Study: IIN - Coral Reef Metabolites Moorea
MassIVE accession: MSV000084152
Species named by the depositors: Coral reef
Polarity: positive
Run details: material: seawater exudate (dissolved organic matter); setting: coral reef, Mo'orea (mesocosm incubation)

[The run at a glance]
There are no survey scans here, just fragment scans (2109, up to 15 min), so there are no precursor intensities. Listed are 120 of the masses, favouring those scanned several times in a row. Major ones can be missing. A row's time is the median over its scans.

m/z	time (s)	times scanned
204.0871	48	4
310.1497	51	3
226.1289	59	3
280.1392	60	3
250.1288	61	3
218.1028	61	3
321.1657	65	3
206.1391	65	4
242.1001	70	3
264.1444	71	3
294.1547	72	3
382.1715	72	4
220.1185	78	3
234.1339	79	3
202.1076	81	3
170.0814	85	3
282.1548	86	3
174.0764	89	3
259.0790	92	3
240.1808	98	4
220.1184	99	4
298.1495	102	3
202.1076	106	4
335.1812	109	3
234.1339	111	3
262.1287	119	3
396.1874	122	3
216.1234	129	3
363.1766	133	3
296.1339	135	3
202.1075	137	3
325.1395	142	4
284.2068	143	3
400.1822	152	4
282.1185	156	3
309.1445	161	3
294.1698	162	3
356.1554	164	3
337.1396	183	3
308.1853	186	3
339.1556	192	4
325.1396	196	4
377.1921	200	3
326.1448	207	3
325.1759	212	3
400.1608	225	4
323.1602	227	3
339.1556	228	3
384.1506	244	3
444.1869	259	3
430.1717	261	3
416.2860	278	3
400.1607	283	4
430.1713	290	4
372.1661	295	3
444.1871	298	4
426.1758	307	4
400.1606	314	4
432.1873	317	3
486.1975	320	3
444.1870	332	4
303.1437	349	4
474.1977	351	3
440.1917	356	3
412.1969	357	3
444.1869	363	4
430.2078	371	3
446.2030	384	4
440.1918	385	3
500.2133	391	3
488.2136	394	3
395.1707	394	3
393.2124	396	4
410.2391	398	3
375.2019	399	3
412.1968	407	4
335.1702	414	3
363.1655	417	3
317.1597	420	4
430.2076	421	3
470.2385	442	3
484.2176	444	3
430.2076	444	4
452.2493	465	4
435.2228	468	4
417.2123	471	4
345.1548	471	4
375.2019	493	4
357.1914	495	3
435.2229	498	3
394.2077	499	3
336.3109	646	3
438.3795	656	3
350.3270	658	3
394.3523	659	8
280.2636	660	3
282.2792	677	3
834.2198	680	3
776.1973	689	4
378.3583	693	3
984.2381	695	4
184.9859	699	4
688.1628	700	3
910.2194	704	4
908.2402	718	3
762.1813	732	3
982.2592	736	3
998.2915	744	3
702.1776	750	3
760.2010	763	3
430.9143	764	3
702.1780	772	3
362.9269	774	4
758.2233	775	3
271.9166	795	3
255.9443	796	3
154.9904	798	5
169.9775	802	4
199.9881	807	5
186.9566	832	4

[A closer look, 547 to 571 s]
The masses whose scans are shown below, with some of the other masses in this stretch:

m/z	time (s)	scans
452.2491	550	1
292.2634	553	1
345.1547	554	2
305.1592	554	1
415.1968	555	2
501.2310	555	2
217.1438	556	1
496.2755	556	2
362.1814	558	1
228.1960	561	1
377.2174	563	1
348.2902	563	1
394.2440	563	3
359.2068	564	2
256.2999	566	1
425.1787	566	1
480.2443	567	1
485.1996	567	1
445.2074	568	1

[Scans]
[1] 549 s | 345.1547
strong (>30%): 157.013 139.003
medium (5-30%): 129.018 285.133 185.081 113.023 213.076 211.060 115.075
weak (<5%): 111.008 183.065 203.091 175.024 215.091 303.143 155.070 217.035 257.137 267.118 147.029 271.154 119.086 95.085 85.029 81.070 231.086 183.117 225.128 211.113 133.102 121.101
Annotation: Composition C16H25O8+; not identified further. Confidence 1.00.
Assigned peaks:
  111.008 C5H3O3+
  113.023 C5H5O3+
  115.075 C6H11O2+
  129.018 C5H5O4+
  157.013 C6H5O5+ loss of C10H20O3
  183.065 C9H11O4+ loss of C7H14O4
  185.081 C9H13O4+ loss of C7H12O4
  211.060 C10H11O5+ loss of C6H14O3
  213.076 C10H13O5+ loss of C6H12O3
  285.133 C14H21O6+ loss of C2H4O2

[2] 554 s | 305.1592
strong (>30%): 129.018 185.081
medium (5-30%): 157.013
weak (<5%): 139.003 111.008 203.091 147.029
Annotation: [M+H]+ of C14H24O7; a weak lead is 5-butoxy-3-butoxycarbonyl-3-hydroxy-5-oxopentanoic acid, CCCCOC(=O)CC(O)(CC(=O)O)C(=O)OCCCC or something close to it. Confidence 0.52.
Assigned peaks:
  129.018 C5H5O4+ loss of C9H20O3
  157.013 C6H5O5+
  185.081 C9H13O4+ loss of C5H12O3
Ranked candidates for C14H24O7 [M+H]+:
  5-butoxy-3-butoxycarbonyl-3-hydroxy-5-oxopentanoic acid, CCCCOC(=O)CC(O)(CC(=O)O)C(=O)OCCCC 0.31
  1,3-Dibutyl citrate, CCCCOC(=O)CC(O)(CC(=O)OCCCC)C(=O)O 0.22
  CCCCOC(=O)CC(O)(CC(=O)OCC)C(=O)OCC 0.03
  none of these 0.44

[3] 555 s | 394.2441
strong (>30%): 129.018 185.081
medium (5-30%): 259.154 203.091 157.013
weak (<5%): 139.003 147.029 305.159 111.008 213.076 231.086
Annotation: Likely formula C18H32O8 ([M+NH4]+, ion C18H36NO8+). Confidence 0.99.
Assigned peaks:
  129.018 C5H5O4+
  157.013 C6H5O5+
  185.081 C9H13O4+
  203.091 C9H15O5+ loss of C9H21NO3
  259.154 C13H23O5+ loss of C5H13NO3

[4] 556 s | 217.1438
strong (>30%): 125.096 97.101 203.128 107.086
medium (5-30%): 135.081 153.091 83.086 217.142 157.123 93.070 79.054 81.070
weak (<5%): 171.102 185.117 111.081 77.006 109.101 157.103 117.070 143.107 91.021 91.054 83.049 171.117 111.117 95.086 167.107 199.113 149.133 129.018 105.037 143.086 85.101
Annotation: Likely Dimethyl azelate, COC(=O)CCCCCCCC(=O)OC (C11H20O4, [M+H]+). Confidence 0.71. Class: Fatty Acyls.
Assigned peaks:
  79.054 C6H7+
  81.070 C6H9+ loss of C5H12O4
  83.086 C6H11+ loss of C5H10O4
  93.070 C7H9+
  97.101 C7H13+ loss of C4H8O4
  107.086 C8H11+
  125.096 C8H13O+ loss of C3H8O3
  135.081 C9H11O+
  153.091 C9H13O2+
  157.123 C9H17O2+ from *CCCCCCCC(=O)OC
  203.128 C10H19O4+ loss of CH2
  217.142 precursor
Ranked candidates for C11H20O4 [M+H]+:
  Dimethyl azelate, COC(=O)CCCCCCCC(=O)OC 0.71
  10-Methoxy-10-oxodecanoic acid, COC(=O)CCCCCCCCC(=O)O 0.04
  none of these 0.25

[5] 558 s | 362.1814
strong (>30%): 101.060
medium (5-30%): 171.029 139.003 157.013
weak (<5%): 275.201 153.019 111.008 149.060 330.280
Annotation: Ion formula probably C16H28NO8+. This ion alone may not settle the call. Confidence 0.85.
Assigned peaks:
  101.060 C5H9O2+
  157.013 C6H5O5+
  171.029 C7H7O5+ loss of C9H21NO3

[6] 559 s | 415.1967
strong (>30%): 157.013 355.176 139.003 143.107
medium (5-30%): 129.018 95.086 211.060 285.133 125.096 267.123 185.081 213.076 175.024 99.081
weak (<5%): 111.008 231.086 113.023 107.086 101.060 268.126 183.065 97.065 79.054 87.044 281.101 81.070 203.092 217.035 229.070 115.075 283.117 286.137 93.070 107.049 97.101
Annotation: Composition C20H31O9+; not identified further. Confidence 0.98.
Assigned peaks:
  95.086 C7H11+
  99.081 C6H11O+
  111.008 C5H3O3+
  125.096 C8H13O+
  129.018 C5H5O4+
  143.107 C8H15O2+
  157.013 C6H5O5+
  175.024 C6H7O6+
  185.081 C9H13O4+
  211.060 C10H11O5+
  213.076 C10H13O5+
  231.086 C10H15O6+ loss of C10H16O3
  267.123 C14H19O5+ loss of C6H12O4
  285.133 C14H21O6+ loss of C6H10O3
  355.176 C18H27O7+ loss of C2H4O2

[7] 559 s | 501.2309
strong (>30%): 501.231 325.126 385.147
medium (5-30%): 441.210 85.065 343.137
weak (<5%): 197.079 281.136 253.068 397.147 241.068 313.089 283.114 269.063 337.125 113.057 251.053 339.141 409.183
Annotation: Likely formula C22H38O11 ([M+Na]+, ion C22H38NaO11+). Confidence 0.95.
Assigned peaks:
  85.065 C5H9O+
  197.079 C8H14NaO4+
  281.136 C13H22NaO5+
  325.126 C14H22NaO7+ loss of C8H16O4
  343.137 C14H24NaO8+ loss of C8H14O3
  385.147 C16H26NaO9+ loss of C6H12O2
  441.210 C20H34NaO9+ loss of C2H4O2
  501.231 precursor

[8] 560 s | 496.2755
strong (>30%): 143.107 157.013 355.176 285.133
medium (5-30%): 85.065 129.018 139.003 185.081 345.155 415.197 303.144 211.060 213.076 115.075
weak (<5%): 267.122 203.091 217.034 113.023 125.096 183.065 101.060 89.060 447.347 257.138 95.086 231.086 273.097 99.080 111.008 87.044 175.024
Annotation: Elutes with scan 7, and together they fit one molecule, C22H38O11, as [M+Na]+ there and [M+NH4]+ here. That would make the ion C22H42NO11+.
Assigned peaks:
  85.065 C5H9O+
  115.075 C6H11O2+
  129.018 C5H5O4+
  143.107 C8H15O2+
  157.013 C6H5O5+
  185.081 C9H13O4+
  211.060 C10H11O5+
  213.076 C10H13O5+
  267.122 C14H19O5+
  303.144 C14H23O7+ loss of C8H19NO4
  415.197 C20H31O9+

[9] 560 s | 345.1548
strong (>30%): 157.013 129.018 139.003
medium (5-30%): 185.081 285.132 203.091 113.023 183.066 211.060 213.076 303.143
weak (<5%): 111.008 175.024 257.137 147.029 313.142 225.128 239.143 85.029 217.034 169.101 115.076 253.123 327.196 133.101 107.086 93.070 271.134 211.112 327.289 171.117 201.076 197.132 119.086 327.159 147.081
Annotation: Composition C16H25O8+; not identified further. Confidence 1.00.
Assigned peaks:
  111.008 C5H3O3+
  113.023 C5H5O3+
  129.018 C5H5O4+
  157.013 C6H5O5+ loss of C10H20O3
  175.024 C6H7O6+ loss of C10H18O2
  183.066 C9H11O4+ loss of C7H14O4
  185.081 C9H13O4+ loss of C7H12O4
  203.091 C9H15O5+ loss of C7H10O3
  211.060 C10H11O5+ loss of C6H14O3
  213.076 C10H13O5+ loss of C6H12O3
  303.143 C14H23O7+ loss of C2H2O

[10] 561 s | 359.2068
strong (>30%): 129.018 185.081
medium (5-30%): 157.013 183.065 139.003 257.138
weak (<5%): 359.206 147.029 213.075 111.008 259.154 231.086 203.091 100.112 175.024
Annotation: Elutes with scan 3, and together they fit one molecule, C18H32O8, as [M+NH4]+ there and [M+H-H2O]+ here. That would make the ion C18H31O7+.
Assigned peaks:
  129.018 C5H5O4+
  147.029 C5H7O5+
  157.013 C6H5O5+
  183.065 C9H11O4+ loss of C9H20O3
  185.081 C9H13O4+ loss of C9H18O3
  257.138 C13H21O5+ loss of C5H10O2
  359.206 precursor

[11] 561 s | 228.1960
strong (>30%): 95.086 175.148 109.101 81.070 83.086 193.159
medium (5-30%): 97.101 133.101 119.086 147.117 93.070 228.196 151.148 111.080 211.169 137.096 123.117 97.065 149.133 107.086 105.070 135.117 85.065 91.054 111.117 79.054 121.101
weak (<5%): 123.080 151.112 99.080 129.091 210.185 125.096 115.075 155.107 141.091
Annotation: Composition C13H26NO2+; not identified further. Confidence 1.00.
Assigned peaks:
  79.054 C6H7+
  81.070 C6H9+ loss of C7H17NO2
  83.086 C6H11+ loss of C7H15NO2
  85.065 C5H9O+ loss of C8H17NO
  91.054 C7H7+
  93.070 C7H9+
  95.086 C7H11+ loss of C6H15NO2
  97.065 C6H9O+ loss of C7H17NO
  97.101 C7H13+ loss of C6H13NO2
  105.070 C8H9+
  107.086 C8H11+
  109.101 C8H13+ loss of C5H13NO2
  111.080 C7H11O+ loss of C6H15NO
  111.117 C8H15+ loss of C5H11NO2
  119.086 C9H11+
  121.101 C9H13+
  123.080 C8H11O+
  123.117 C9H15+ loss of C4H11NO2
  133.101 C10H13+
  135.117 C10H15+
  147.117 C11H15+
  149.133 C11H17+
  151.112 C10H15O+
  151.148 C11H19+ loss of C2H7NO2
  175.148 C13H19+ loss of 2 H2O + NH3
  193.159 C13H21O+ loss of H2O + NH3
  211.169 C13H23O2+ loss of NH3
  228.196 precursor

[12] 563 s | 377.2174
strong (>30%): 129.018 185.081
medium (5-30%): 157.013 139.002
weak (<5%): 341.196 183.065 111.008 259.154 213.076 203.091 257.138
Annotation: Elutes with scan 3, and the two masses fit one molecule, C18H32O8, as [M+NH4]+ there and [M+H]+ here. So this ion is probably C18H33O8+.
Assigned peaks:
  129.018 C5H5O4+
  157.013 C6H5O5+
  185.081 C9H13O4+ loss of C9H20O4

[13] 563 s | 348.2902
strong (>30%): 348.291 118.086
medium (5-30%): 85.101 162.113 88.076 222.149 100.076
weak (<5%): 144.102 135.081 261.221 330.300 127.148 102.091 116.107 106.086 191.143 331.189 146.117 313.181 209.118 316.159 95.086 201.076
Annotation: By mass alone: 144.102 C7H14NO2+, 135.081 C9H11O+, 127.148 C9H19+, 118.086 C5H12NO2+, 102.091 C5H12NO+, 100.076 C5H10NO+, 88.076 C4H10NO+, 85.101 C6H13+.

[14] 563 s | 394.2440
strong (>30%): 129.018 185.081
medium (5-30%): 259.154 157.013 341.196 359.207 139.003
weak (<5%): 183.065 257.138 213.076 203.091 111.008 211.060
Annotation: Likely formula C18H32O8 ([M+NH4]+, ion C18H36NO8+). Confidence 1.00.
Assigned peaks:
  129.018 C5H5O4+
  157.013 C6H5O5+
  185.081 C9H13O4+
  259.154 C13H23O5+ loss of C5H13NO3
  341.196 C18H29O6+ loss of 2 H2O + NH3
  359.207 C18H31O7+ loss of H2O + NH3

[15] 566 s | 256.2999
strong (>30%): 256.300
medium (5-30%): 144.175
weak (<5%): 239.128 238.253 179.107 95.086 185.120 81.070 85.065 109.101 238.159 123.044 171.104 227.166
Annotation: Ion formula probably C17H38N+.

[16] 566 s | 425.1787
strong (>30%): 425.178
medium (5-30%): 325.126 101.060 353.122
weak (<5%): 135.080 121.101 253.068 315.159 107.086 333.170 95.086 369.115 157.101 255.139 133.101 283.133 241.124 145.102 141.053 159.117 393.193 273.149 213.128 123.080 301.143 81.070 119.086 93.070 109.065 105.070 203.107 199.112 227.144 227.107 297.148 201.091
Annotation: Composition C19H30NaO9+; not identified further. May be an in-source fragment. Confidence 0.94.
Assigned peaks:
  81.070 C6H9+
  93.070 C7H9+
  95.086 C7H11+
  101.060 C5H9O2+
  105.070 C8H9+
  107.086 C8H11+
  109.065 C7H9O+
  119.086 C9H11+
  121.101 C9H13+
  123.080 C8H11O+
  133.101 C10H13+
  135.080 C9H11O+
  141.053 C5H10NaO3+
  145.102 C11H13+
  157.101 C12H13+
  159.117 C12H15+
  199.112 C14H15O+
  203.107 C13H15O2+
  213.128 C15H17O+
  227.144 C16H19O+
  253.068 C10H14NaO6+ loss of C9H16O3
  273.149 C17H21O3+
  283.133 C18H19O3+
  301.143 C18H21O4+
  325.126 C14H22NaO7+ loss of C5H8O2
  333.170 C19H25O5+
  353.122 C15H22NaO8+ loss of C4H8O
  369.115 C15H22NaO9+ loss of C4H8
  425.178 precursor

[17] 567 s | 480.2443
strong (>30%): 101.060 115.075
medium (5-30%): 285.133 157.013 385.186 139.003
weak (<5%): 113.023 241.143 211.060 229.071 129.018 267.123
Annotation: Likely formula C21H34O11 ([M+NH4]+, ion C21H38NO11+). Confidence 0.74.
Assigned peaks:
  101.060 C5H9O2+
  113.023 C5H5O3+
  115.075 C6H11O2+
  157.013 C6H5O5+
  285.133 C14H21O6+ loss of C7H17NO5
  385.186 C19H29O8+

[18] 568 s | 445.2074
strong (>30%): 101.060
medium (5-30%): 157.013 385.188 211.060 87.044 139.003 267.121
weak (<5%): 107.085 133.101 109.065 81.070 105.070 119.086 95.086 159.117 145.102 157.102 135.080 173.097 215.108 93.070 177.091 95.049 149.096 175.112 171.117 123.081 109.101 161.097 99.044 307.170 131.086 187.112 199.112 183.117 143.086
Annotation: Ion formula probably C21H33O10+. Confidence 0.80.
Assigned peaks:
  87.044 C4H7O2+
  101.060 C5H9O2+
  157.013 C6H5O5+
  211.060 C10H11O5+

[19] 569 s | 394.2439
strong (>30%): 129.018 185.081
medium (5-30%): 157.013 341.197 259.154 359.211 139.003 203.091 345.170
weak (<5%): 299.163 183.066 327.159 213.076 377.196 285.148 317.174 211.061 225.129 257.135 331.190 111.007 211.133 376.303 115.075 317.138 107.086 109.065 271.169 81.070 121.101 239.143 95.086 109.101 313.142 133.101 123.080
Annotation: Likely formula C18H32O8 ([M+NH4]+, ion C18H36NO8+). Confidence 0.98.
Assigned peaks:
  129.018 C5H5O4+
  157.013 C6H5O5+
  183.066 C9H11O4+
  185.081 C9H13O4+
  203.091 C9H15O5+ loss of C9H21NO3
  259.154 C13H23O5+ loss of C5H13NO3
  341.197 C18H29O6+ loss of 2 H2O + NH3

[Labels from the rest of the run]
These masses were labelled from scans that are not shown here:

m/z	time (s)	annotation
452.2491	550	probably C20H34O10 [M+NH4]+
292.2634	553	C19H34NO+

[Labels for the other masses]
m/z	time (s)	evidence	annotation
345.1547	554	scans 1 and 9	C16H25O8+
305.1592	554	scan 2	tentatively 5-butoxy-3-butoxycarbonyl-3-hydroxy-5-oxopentanoic acid or an isomer, C14H24O7 [M+H]+
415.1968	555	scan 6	C20H31O9+
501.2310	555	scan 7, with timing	probably [M+Na]+ of the molecule that gives 496.2755 (C22H38O11)
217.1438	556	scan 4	likely Dimethyl azelate, C11H20O4 [M+H]+
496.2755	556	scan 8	probably C22H38O11 [M+NH4]+
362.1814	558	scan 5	tentatively C16H28NO8+
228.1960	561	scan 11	C13H26NO2+
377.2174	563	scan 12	probably C18H32O8 [M+H]+
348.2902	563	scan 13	unlabelled
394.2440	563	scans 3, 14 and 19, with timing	probably [M+NH4]+ of the molecule that gives 377.2174 (C18H32O8)
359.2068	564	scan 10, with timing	probably [M+H-H2O]+ of the molecule that gives 377.2174 (C18H32O8)
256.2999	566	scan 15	tentatively C17H38N+
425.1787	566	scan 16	probably C19H30NaO9+
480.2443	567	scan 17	probably C21H34O11 [M+NH4]+
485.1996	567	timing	probably [M+Na]+ of the molecule that gives 480.2443 (C21H34O11)
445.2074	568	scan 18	tentatively C21H33O10+

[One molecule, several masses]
- At 556 s, 2 masses probably come from one molecule, C22H38O11: 496.2755 [M+NH4]+ and 501.2310 [M+Na]+.
- At 563 s, 3 masses probably come from one molecule, C18H32O8: 377.2174 [M+H]+, 394.2440 [M+NH4]+ and 359.2068 [M+H-H2O]+.
- At 567 s, 2 masses probably come from one molecule, C21H34O11: 480.2443 [M+NH4]+ and 485.1996 [M+Na]+.